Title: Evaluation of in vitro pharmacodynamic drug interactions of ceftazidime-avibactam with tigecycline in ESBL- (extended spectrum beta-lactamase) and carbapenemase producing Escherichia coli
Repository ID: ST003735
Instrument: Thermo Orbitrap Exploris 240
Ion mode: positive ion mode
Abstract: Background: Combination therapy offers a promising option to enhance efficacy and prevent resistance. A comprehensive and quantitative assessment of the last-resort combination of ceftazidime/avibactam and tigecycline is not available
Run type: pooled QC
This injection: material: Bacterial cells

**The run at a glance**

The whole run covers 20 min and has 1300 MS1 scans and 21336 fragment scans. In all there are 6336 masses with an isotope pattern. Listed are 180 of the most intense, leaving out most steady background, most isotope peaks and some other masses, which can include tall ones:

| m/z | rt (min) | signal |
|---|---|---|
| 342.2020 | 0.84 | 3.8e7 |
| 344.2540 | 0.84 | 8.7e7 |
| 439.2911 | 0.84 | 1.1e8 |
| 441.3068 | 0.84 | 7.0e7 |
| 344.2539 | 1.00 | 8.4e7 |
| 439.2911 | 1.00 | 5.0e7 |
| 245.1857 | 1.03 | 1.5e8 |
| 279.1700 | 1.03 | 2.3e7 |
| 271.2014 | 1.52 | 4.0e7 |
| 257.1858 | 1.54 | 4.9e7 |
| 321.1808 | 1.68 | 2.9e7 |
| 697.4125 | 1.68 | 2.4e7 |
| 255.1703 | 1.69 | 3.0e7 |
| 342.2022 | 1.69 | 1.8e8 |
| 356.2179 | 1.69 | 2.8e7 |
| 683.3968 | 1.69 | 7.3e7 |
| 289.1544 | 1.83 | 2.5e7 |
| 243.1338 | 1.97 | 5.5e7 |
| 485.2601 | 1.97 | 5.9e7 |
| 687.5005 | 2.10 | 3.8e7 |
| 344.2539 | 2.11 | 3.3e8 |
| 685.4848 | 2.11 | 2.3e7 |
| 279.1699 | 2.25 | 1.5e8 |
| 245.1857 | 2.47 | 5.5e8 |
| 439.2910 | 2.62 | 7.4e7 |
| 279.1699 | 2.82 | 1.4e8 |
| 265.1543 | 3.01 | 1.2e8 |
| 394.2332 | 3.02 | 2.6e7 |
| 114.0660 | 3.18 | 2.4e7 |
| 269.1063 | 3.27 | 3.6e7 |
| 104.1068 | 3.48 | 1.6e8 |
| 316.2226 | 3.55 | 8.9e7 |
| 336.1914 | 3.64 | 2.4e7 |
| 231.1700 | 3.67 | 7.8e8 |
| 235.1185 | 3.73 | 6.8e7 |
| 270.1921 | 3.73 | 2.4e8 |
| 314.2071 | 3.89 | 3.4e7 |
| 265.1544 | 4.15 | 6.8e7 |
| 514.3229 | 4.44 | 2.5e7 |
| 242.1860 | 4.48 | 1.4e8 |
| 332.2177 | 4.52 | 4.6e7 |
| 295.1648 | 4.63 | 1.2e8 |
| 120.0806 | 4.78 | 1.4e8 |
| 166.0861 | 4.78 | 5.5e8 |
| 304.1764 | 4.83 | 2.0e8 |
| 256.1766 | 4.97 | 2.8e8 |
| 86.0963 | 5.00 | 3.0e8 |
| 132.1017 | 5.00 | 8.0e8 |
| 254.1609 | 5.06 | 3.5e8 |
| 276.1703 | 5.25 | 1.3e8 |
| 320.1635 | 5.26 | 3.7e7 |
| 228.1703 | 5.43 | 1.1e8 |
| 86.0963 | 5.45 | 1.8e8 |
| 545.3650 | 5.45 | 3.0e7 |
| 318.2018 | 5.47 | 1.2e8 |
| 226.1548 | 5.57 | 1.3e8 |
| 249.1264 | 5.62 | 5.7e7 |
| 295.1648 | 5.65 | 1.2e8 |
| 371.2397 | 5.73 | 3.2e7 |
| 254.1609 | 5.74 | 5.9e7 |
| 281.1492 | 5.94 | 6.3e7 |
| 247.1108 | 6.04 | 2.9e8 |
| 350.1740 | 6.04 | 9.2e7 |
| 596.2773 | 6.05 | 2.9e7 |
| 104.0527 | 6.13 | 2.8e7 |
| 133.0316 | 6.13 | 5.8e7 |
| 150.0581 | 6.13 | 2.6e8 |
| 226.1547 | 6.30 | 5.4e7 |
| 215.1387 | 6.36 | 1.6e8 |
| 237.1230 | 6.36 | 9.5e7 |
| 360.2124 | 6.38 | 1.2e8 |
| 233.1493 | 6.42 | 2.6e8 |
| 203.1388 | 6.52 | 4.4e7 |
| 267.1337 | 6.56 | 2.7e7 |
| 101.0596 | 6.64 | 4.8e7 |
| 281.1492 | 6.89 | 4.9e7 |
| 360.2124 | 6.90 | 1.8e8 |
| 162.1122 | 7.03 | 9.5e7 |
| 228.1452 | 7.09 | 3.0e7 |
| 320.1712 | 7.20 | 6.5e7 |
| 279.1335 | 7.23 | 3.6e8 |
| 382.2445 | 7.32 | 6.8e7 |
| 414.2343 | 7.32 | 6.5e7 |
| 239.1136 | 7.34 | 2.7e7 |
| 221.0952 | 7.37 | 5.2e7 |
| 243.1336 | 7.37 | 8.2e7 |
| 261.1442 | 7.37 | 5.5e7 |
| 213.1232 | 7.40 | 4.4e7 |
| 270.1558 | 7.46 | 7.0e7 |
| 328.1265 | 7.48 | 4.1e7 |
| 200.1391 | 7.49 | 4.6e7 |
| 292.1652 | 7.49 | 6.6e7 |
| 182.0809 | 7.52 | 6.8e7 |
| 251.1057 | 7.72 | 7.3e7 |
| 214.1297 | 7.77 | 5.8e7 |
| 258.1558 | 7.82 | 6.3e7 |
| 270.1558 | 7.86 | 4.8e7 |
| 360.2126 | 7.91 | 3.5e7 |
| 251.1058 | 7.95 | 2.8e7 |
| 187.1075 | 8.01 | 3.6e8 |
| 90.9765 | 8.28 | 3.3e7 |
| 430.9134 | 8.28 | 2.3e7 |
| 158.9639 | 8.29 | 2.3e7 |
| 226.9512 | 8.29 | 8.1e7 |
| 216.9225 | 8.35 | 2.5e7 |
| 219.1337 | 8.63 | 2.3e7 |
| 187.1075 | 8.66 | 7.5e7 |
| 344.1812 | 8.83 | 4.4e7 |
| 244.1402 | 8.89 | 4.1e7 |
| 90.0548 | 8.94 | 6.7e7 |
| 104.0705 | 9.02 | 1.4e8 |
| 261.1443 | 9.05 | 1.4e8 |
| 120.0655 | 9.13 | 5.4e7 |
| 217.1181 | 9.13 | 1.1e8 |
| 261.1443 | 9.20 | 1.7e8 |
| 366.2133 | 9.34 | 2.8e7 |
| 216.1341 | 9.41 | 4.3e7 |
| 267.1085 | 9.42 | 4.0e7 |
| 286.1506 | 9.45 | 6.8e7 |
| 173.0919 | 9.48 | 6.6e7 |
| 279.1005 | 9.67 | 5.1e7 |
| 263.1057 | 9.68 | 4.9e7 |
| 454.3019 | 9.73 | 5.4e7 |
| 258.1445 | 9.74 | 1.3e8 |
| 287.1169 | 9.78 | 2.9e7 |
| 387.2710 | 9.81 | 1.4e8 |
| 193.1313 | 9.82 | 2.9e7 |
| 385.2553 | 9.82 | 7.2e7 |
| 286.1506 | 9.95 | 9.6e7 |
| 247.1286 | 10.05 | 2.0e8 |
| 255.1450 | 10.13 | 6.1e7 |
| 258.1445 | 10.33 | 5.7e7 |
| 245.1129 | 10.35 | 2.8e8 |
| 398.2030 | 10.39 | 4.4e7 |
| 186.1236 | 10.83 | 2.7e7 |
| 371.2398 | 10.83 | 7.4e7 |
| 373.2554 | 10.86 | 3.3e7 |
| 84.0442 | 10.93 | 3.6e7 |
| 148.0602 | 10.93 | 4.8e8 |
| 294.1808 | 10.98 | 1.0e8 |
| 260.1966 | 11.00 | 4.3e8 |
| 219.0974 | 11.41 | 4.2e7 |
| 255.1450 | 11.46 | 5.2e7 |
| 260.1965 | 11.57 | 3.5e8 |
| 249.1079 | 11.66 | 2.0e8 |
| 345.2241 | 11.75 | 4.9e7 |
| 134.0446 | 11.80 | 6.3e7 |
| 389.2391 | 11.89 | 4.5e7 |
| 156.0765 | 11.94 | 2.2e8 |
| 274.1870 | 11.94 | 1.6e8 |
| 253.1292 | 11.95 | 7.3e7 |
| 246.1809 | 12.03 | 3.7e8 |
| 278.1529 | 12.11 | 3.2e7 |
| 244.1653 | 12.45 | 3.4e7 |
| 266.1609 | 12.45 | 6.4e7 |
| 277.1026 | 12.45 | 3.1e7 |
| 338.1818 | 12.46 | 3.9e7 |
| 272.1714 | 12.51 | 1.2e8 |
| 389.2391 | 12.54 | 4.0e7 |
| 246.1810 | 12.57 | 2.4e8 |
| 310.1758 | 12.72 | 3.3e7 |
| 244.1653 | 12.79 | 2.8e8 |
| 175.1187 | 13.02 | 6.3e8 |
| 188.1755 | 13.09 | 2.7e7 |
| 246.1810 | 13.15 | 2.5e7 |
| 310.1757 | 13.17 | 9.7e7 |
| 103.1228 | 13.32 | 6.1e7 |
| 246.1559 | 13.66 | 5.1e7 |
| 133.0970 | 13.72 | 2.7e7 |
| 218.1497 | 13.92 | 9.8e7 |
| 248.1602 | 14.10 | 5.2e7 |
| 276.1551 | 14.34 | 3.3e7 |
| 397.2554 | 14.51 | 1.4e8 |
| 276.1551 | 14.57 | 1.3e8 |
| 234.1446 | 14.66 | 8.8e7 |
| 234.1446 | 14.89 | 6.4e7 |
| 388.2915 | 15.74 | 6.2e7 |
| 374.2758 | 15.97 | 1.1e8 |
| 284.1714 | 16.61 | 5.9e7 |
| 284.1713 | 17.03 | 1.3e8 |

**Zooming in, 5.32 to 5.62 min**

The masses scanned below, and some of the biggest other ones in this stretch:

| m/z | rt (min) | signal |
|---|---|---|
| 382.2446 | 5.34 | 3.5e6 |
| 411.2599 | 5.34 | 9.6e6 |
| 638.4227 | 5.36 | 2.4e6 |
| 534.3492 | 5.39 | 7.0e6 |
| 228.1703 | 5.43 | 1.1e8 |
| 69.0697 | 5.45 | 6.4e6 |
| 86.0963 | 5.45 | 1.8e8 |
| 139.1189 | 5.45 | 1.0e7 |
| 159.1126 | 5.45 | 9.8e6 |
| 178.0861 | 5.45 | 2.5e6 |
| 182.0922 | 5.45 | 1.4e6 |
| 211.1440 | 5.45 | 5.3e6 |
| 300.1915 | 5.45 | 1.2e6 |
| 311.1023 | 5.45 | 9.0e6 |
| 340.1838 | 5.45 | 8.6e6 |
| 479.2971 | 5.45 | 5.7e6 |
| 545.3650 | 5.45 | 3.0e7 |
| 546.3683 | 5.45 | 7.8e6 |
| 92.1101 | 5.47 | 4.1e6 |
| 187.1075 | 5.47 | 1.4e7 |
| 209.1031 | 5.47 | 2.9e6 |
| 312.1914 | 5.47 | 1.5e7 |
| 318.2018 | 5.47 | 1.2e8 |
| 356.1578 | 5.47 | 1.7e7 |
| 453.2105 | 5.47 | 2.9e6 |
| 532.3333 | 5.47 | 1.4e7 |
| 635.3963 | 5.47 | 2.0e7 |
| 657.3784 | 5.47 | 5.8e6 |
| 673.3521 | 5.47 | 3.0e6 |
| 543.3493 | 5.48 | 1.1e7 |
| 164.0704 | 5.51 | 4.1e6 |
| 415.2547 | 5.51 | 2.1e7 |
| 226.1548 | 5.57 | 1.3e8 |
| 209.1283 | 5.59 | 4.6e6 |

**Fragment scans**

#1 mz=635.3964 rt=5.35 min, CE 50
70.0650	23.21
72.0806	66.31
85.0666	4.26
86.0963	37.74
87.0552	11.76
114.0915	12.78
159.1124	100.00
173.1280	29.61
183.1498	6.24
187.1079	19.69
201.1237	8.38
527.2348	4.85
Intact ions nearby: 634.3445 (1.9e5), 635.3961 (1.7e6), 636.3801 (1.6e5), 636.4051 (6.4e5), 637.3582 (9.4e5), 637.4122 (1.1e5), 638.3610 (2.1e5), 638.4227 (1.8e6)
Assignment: Ion formula C28H55N6O10+; adduct and structure open. This ion alone may not settle the call. Confidence 0.96.
Peaks: 70.0650 = C4H8N+; 72.0806 = C4H10N+; 86.0963 = C5H12N+; 87.0552 = C3H7N2O+; 114.0915 = C6H12NO+; 159.1124 = C7H15N2O2+; 173.1280 = C8H17N2O2+; 183.1498 = C10H19N2O+; 187.1079 = C8H15N2O3+; 201.1237 = C9H17N2O3+

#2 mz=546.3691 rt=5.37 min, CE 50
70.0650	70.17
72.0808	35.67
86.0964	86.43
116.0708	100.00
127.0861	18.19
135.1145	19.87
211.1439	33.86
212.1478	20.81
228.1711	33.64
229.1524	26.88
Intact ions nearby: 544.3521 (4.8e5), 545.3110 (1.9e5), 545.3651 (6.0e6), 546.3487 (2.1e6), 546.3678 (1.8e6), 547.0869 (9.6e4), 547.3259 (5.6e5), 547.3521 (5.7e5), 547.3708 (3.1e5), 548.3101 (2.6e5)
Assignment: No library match. No confident formula. Fragments with one fitting formula: 127.0861 C6H11N2O+, 116.0708 C5H10NO2+, 86.0964 C5H12N+, 72.0808 C4H10N+, 70.0650 C4H8N+. The spectrum may be mixed.

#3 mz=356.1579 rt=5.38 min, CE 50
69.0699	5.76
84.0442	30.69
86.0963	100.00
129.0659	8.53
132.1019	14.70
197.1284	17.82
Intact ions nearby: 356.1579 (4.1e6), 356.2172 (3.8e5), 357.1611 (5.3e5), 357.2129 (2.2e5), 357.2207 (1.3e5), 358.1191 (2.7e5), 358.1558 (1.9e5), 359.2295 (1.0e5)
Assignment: Ion C14H27KN3O5+, likely [M+K]+ of C14H27N3O5; structure open. This ion alone may not settle the call. Confidence 0.90.
Peaks: 69.0699 = C5H9+; 84.0442 = C4H6NO+; 86.0963 = C5H12N+; 129.0659 = C5H9N2O2+; 132.1019 = C6H14NO2+; 197.1284 = C10H17N2O2+

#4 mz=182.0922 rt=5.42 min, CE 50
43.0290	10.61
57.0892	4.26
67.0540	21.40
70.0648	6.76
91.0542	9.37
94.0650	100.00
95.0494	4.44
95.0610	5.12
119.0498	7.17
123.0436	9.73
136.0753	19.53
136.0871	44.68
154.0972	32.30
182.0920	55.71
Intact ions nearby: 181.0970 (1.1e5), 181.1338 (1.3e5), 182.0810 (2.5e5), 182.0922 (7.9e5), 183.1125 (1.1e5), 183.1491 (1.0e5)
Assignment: Ion C8H12N3O2+, likely [M+H]+ of C8H11N3O2; structure open. Confidence 0.99. Class: Diazines.
Candidates for C8H11N3O2 [M+H]+, with the chance of each: 2-amino-6-propan-2-ylpyrimidine-4-carboxylic acid, CC(C)c1cc(C(=O)O)nc(N)n1: 0.31; CCCc1cc(C(=O)O)nc(N)n1 (in silico): 0.05; something else: 0.64
Peaks: 67.0540 = C5H7+; 70.0648 = C4H8N+; 91.0542 = C7H7+; 94.0650 = C6H8N+; 95.0494 = C6H7O+; 95.0610 = C5H7N2+; 123.0436 = C7H7O2+; 136.0871 = C7H10N3+; 154.0972 = C7H12N3O+; 182.0920 = C8H12N3O2+ precursor

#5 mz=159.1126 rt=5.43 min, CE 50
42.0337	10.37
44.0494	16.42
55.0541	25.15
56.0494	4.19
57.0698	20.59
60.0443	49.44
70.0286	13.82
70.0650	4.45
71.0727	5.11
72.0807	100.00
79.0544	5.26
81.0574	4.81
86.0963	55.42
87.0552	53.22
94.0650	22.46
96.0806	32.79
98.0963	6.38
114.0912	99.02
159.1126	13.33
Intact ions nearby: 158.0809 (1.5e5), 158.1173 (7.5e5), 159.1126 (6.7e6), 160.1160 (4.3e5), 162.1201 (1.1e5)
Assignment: Comes out with scan 1, which has this ion among its fragments, so it may be a piece broken off in the ion source. Going by this scan only: Ion formula C7H15N2O2+; adduct and structure open. Confidence 1.00. Class: Carboxylic acids and derivatives.
Peaks: 42.0337 = C2H4N+; 44.0494 = C2H6N+; 55.0541 = C4H7+; 56.0494 = C3H6N+; 57.0698 = C4H9+; 60.0443 = C2H6NO+; 70.0286 = C3H4NO+; 70.0650 = C4H8N+; 72.0807 = C4H10N+; 79.0544 = C6H7+; 86.0963 = C5H12N+; 87.0552 = C3H7N2O+; 94.0650 = C6H8N+; 96.0806 = C6H10N+; 98.0963 = C6H12N+; 114.0912 = C6H12NO+; 159.1126 = C7H15N2O2+ precursor

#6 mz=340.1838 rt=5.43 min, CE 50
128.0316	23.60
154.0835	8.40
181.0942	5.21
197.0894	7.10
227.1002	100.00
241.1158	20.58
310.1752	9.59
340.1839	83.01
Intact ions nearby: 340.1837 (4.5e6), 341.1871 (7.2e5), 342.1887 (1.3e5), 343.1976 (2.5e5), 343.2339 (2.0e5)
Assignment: Comes out with scan 3, and the two masses fit one molecule, C14H27N3O5, as [M+K]+ there and [M+Na]+ here. That would make the ion C14H27N3NaO5+.
Candidates for C14H27N3O5 [M+Na]+, with the chance of each: Val-Ser-Leu, CC(C)CC(NC(=O)C(CO)NC(=O)C(N)C(C)C)C(=O)O: 0.13; Val-Ser-Ile, CCC(C)C(NC(=O)C(CO)NC(=O)C(N)C(C)C)C(=O)O: 0.05; Ser-Val-Leu, CC(C)CC(NC(=O)C(NC(=O)C(N)CO)C(C)C)C(=O)O: 0.04; something else: 0.78
Peaks: 128.0316 = C3H7NNaO3+; 154.0835 = C6H13NNaO2+; 181.0942 = C7H14N2NaO2+; 197.0894 = C7H14N2NaO3+; 227.1002 = C8H16N2NaO4+; 241.1158 = C9H18N2NaO4+; 340.1839 = C14H27N3NaO5+ precursor

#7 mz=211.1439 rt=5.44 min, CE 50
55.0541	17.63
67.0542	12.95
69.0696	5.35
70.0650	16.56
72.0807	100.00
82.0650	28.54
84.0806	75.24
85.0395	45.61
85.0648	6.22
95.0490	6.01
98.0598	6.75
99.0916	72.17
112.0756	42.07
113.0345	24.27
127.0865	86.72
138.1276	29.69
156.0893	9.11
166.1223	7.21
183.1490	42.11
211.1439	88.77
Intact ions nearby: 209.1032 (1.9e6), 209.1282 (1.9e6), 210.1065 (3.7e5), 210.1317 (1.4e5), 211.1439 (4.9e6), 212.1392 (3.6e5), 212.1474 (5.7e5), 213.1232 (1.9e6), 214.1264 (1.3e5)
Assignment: Ion formula C11H19N2O2+; adduct and structure open. Confidence 1.00.
Peaks: 55.0541 = C4H7+; 67.0542 = C5H7+; 69.0696 = C5H9+; 70.0650 = C4H8N+; 72.0807 = C4H10N+; 82.0650 = C5H8N+; 84.0806 = C5H10N+; 85.0395 = C3H5N2O+; 85.0648 = C5H9O+; 95.0490 = C6H7O+; 98.0598 = C5H8NO+; 99.0916 = C5H11N2+; 112.0756 = C6H10NO+; 113.0345 = C4H5N2O2+; 127.0865 = C6H11N2O+; 138.1276 = C9H16N+; 166.1223 = C10H16NO+; 183.1490 = C10H19N2O+; 211.1439 = C11H19N2O2+ precursor

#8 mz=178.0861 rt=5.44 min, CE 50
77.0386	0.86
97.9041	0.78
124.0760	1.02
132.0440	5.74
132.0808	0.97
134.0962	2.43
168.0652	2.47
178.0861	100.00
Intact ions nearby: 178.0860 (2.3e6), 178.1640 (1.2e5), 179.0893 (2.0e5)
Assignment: Ion formula C10H12NO2+; adduct and structure open. Confidence 0.99.
Peaks: 77.0386 = C6H5+; 124.0760 = C7H10NO+; 132.0440 = C8H6NO+; 132.0808 = C9H10N+; 134.0962 = C9H12N+; 178.0861 = C10H12NO2+ precursor

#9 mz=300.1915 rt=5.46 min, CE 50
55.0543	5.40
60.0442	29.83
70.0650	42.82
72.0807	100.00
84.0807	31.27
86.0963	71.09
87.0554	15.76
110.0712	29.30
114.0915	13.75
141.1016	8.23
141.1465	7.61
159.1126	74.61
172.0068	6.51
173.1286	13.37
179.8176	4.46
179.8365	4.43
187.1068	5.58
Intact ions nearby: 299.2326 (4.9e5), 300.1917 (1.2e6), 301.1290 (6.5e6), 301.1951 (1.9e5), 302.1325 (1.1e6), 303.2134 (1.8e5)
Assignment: Best ion formula, uncertain: C14H26N3O4+. Confidence 0.79.
Peaks: 55.0543 = C4H7+; 60.0442 = C2H6NO+; 70.0650 = C4H8N+; 72.0807 = C4H10N+; 84.0807 = C5H10N+; 86.0963 = C5H12N+; 87.0554 = C3H7N2O+; 110.0712 = C5H8N3+; 114.0915 = C6H12NO+; 141.1016 = C7H13N2O+; 159.1126 = C7H15N2O2+; 173.1286 = C8H17N2O2+; 187.1068 = C8H15N2O3+

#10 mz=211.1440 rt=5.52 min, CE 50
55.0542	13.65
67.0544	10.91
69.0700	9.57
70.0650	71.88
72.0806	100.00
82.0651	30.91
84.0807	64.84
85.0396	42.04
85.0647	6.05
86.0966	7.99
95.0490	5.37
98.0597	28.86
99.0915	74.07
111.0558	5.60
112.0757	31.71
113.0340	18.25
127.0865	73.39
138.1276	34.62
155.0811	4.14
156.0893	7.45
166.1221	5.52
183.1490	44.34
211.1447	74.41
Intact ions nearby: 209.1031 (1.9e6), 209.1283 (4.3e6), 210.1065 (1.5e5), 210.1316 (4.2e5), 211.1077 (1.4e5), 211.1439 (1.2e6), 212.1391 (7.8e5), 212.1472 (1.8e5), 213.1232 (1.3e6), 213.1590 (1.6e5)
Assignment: Ion C11H19N2O2+, likely [M+H]+ of C11H18N2O2; structure open. Confidence 0.95. Class: Carboxylic acids and derivatives.
Peaks: 55.0542 = C4H7+; 67.0544 = C5H7+; 69.0700 = C5H9+; 70.0650 = C4H8N+; 72.0806 = C4H10N+; 82.0651 = C5H8N+; 84.0807 = C5H10N+; 85.0396 = C3H5N2O+; 85.0647 = C5H9O+; 86.0966 = C5H12N+; 95.0490 = C6H7O+; 98.0597 = C5H8NO+; 99.0915 = C5H11N2+; 111.0558 = C5H7N2O+; 112.0757 = C6H10NO+; 113.0340 = C4H5N2O2+; 127.0865 = C6H11N2O+; 138.1276 = C9H16N+; 155.0811 = C7H11N2O2+; 166.1221 = C10H16NO+; 183.1490 = C10H19N2O+; 211.1447 = C11H19N2O2+ precursor

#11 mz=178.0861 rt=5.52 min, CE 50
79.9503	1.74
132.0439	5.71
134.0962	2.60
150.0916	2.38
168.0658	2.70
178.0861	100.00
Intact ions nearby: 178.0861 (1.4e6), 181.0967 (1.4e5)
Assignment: Ion formula C10H12NO2+; adduct and structure open. Possibly formed in the source. Confidence 0.99.
Peaks: 132.0439 = C8H6NO+; 134.0962 = C9H12N+; 150.0916 = C9H12NO+; 178.0861 = C10H12NO2+ precursor

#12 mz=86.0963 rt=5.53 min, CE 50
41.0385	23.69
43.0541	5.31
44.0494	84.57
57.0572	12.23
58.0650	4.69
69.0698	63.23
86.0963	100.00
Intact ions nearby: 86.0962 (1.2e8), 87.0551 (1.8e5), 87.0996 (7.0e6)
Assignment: Ion formula C5H12N+; adduct and structure open. Possibly formed in the source. Confidence 1.00.
Peaks: 41.0385 = C3H5+; 43.0541 = C3H7+; 44.0494 = C2H6N+; 58.0650 = C3H8N+; 69.0698 = C5H9+; 86.0963 = C5H12N+ precursor

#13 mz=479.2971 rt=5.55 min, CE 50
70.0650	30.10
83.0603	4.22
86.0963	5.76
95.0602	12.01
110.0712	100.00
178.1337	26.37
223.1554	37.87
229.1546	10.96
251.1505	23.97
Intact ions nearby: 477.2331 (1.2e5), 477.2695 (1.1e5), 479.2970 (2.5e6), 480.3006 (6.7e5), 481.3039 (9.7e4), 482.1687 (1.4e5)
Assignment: Ion formula C23H39N6O5+; adduct and structure open. Confidence 1.00.
Peaks: 70.0650 = C4H8N+; 83.0603 = C4H7N2+; 86.0963 = C5H12N+; 95.0602 = C5H7N2+; 110.0712 = C5H8N3+; 178.1337 = C10H16N3+; 223.1554 = C11H19N4O+; 229.1546 = C11H21N2O3+; 251.1505 = C12H19N4O2+

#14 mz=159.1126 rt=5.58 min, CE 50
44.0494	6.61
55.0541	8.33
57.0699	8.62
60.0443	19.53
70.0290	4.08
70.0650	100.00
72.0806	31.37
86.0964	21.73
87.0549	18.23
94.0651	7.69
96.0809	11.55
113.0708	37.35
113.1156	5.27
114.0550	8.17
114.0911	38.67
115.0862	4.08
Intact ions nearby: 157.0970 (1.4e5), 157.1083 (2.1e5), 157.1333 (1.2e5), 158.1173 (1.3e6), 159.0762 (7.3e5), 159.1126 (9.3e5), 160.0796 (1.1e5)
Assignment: This mass peaks at the same time as that of scan 1, which has this ion among its fragments, so it may be a piece broken off in the ion source. Without that clue: Ion formula C7H15N2O2+; adduct and structure open. Confidence 1.00.
Peaks: 44.0494 = C2H6N+; 55.0541 = C4H7+; 57.0699 = C4H9+; 60.0443 = C2H6NO+; 70.0290 = C3H4NO+; 70.0650 = C4H8N+; 72.0806 = C4H10N+; 86.0964 = C5H12N+; 87.0549 = C3H7N2O+; 94.0651 = C6H8N+; 96.0809 = C6H10N+; 113.0708 = C5H9N2O+; 114.0550 = C5H8NO2+; 114.0911 = C6H12NO+; 115.0862 = C5H11N2O+

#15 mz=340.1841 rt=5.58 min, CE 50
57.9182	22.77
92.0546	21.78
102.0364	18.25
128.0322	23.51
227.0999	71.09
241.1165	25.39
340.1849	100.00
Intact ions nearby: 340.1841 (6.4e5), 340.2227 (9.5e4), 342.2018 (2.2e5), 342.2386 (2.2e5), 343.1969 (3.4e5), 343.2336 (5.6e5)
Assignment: This mass peaks at the same time as that of scan 3, and together they fit one molecule, C14H27N3O5, as [M+K]+ there and [M+Na]+ here. The ion is then C14H27N3NaO5+.
Candidates for C14H27N3O5 [M+Na]+, with the chance of each: Leu-Val-Ser, CC(C)CC(N)C(=O)NC(C(=O)NC(CO)C(=O)O)C(C)C: 0.06; Val-Ile-Ser, CCC(C)C(NC(=O)C(N)C(C)C)C(=O)NC(CO)C(=O)O: 0.04; something else: 0.90
Peaks: 128.0322 = C3H7NNaO3+; 227.0999 = C8H16N2NaO4+; 241.1165 = C9H18N2NaO4+; 340.1849 = C14H27N3NaO5+ precursor

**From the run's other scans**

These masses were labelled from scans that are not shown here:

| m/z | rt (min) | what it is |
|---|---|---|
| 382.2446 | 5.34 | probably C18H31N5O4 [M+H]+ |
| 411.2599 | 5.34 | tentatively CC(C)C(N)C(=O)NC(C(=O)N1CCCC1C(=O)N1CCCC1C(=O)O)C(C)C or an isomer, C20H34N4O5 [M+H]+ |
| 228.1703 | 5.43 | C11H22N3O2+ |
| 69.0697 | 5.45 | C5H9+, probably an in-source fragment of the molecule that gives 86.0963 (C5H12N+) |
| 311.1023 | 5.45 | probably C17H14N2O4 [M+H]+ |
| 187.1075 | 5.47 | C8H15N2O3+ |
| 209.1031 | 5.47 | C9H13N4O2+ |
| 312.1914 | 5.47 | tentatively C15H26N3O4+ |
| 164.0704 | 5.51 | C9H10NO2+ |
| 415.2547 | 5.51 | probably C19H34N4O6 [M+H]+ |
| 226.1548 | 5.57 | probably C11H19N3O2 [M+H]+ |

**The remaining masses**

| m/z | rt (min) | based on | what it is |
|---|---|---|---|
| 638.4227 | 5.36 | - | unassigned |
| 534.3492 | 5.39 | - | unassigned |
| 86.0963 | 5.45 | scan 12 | C5H12N+ |
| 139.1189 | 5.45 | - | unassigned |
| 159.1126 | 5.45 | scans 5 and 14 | C7H15N2O2+ |
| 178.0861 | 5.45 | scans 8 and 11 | C10H12NO2+ |
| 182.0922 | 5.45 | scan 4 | probably C8H11N3O2 [M+H]+ |
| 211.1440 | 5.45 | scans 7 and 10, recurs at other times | probably C11H18N2O2 [M+H]+ (perhaps background, or a peak's tail) |
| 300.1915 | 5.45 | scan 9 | tentatively C14H26N3O4+ |
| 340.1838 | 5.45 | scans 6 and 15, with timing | probably [M+Na]+ of the molecule that gives 356.1578 (C14H27N3O5) |
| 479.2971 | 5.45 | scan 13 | C23H39N6O5+ |
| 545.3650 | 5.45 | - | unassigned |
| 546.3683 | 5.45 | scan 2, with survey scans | probably an isotope peak of 545.3650 |
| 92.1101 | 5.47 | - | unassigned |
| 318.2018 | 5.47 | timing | probably [M+H]+ of the molecule that gives 356.1578 (C14H27N3O5) |
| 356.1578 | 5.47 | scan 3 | probably C14H27N3O5 [M+K]+ |
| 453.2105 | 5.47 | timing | probably [M+K]+ of the molecule that gives 415.2547 (C19H34N4O6) |
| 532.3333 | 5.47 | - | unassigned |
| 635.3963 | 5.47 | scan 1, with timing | probably [2M+H]+ of the molecule that gives 356.1578 (C14H27N3O5) |
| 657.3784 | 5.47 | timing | probably [2M+Na]+ of the molecule that gives 356.1578 (C14H27N3O5) |
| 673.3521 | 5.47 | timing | probably [2M+K]+ of the molecule that gives 356.1578 (C14H27N3O5) |
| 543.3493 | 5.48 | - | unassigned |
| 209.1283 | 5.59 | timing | probably [M+H-NH3]+ of the molecule that gives 226.1548 (C11H19N3O2) |

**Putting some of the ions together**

- At 5.47 min, 6 masses probably come from one molecule, C14H27N3O5: 356.1578 [M+K]+, 318.2018 [M+H]+, 340.1838 [M+Na]+, 635.3963 [2M+H]+, 657.3784 [2M+Na]+ and 673.3521 [2M+K]+.
- At 5.51 min, 2 masses probably come from one molecule, C19H34N4O6: 415.2547 [M+H]+ and 453.2105 [M+K]+.
- At 5.57 min, 2 masses probably come from one molecule, C11H19N3O2: 226.1548 [M+H]+ and 209.1283 [M+H-NH3]+.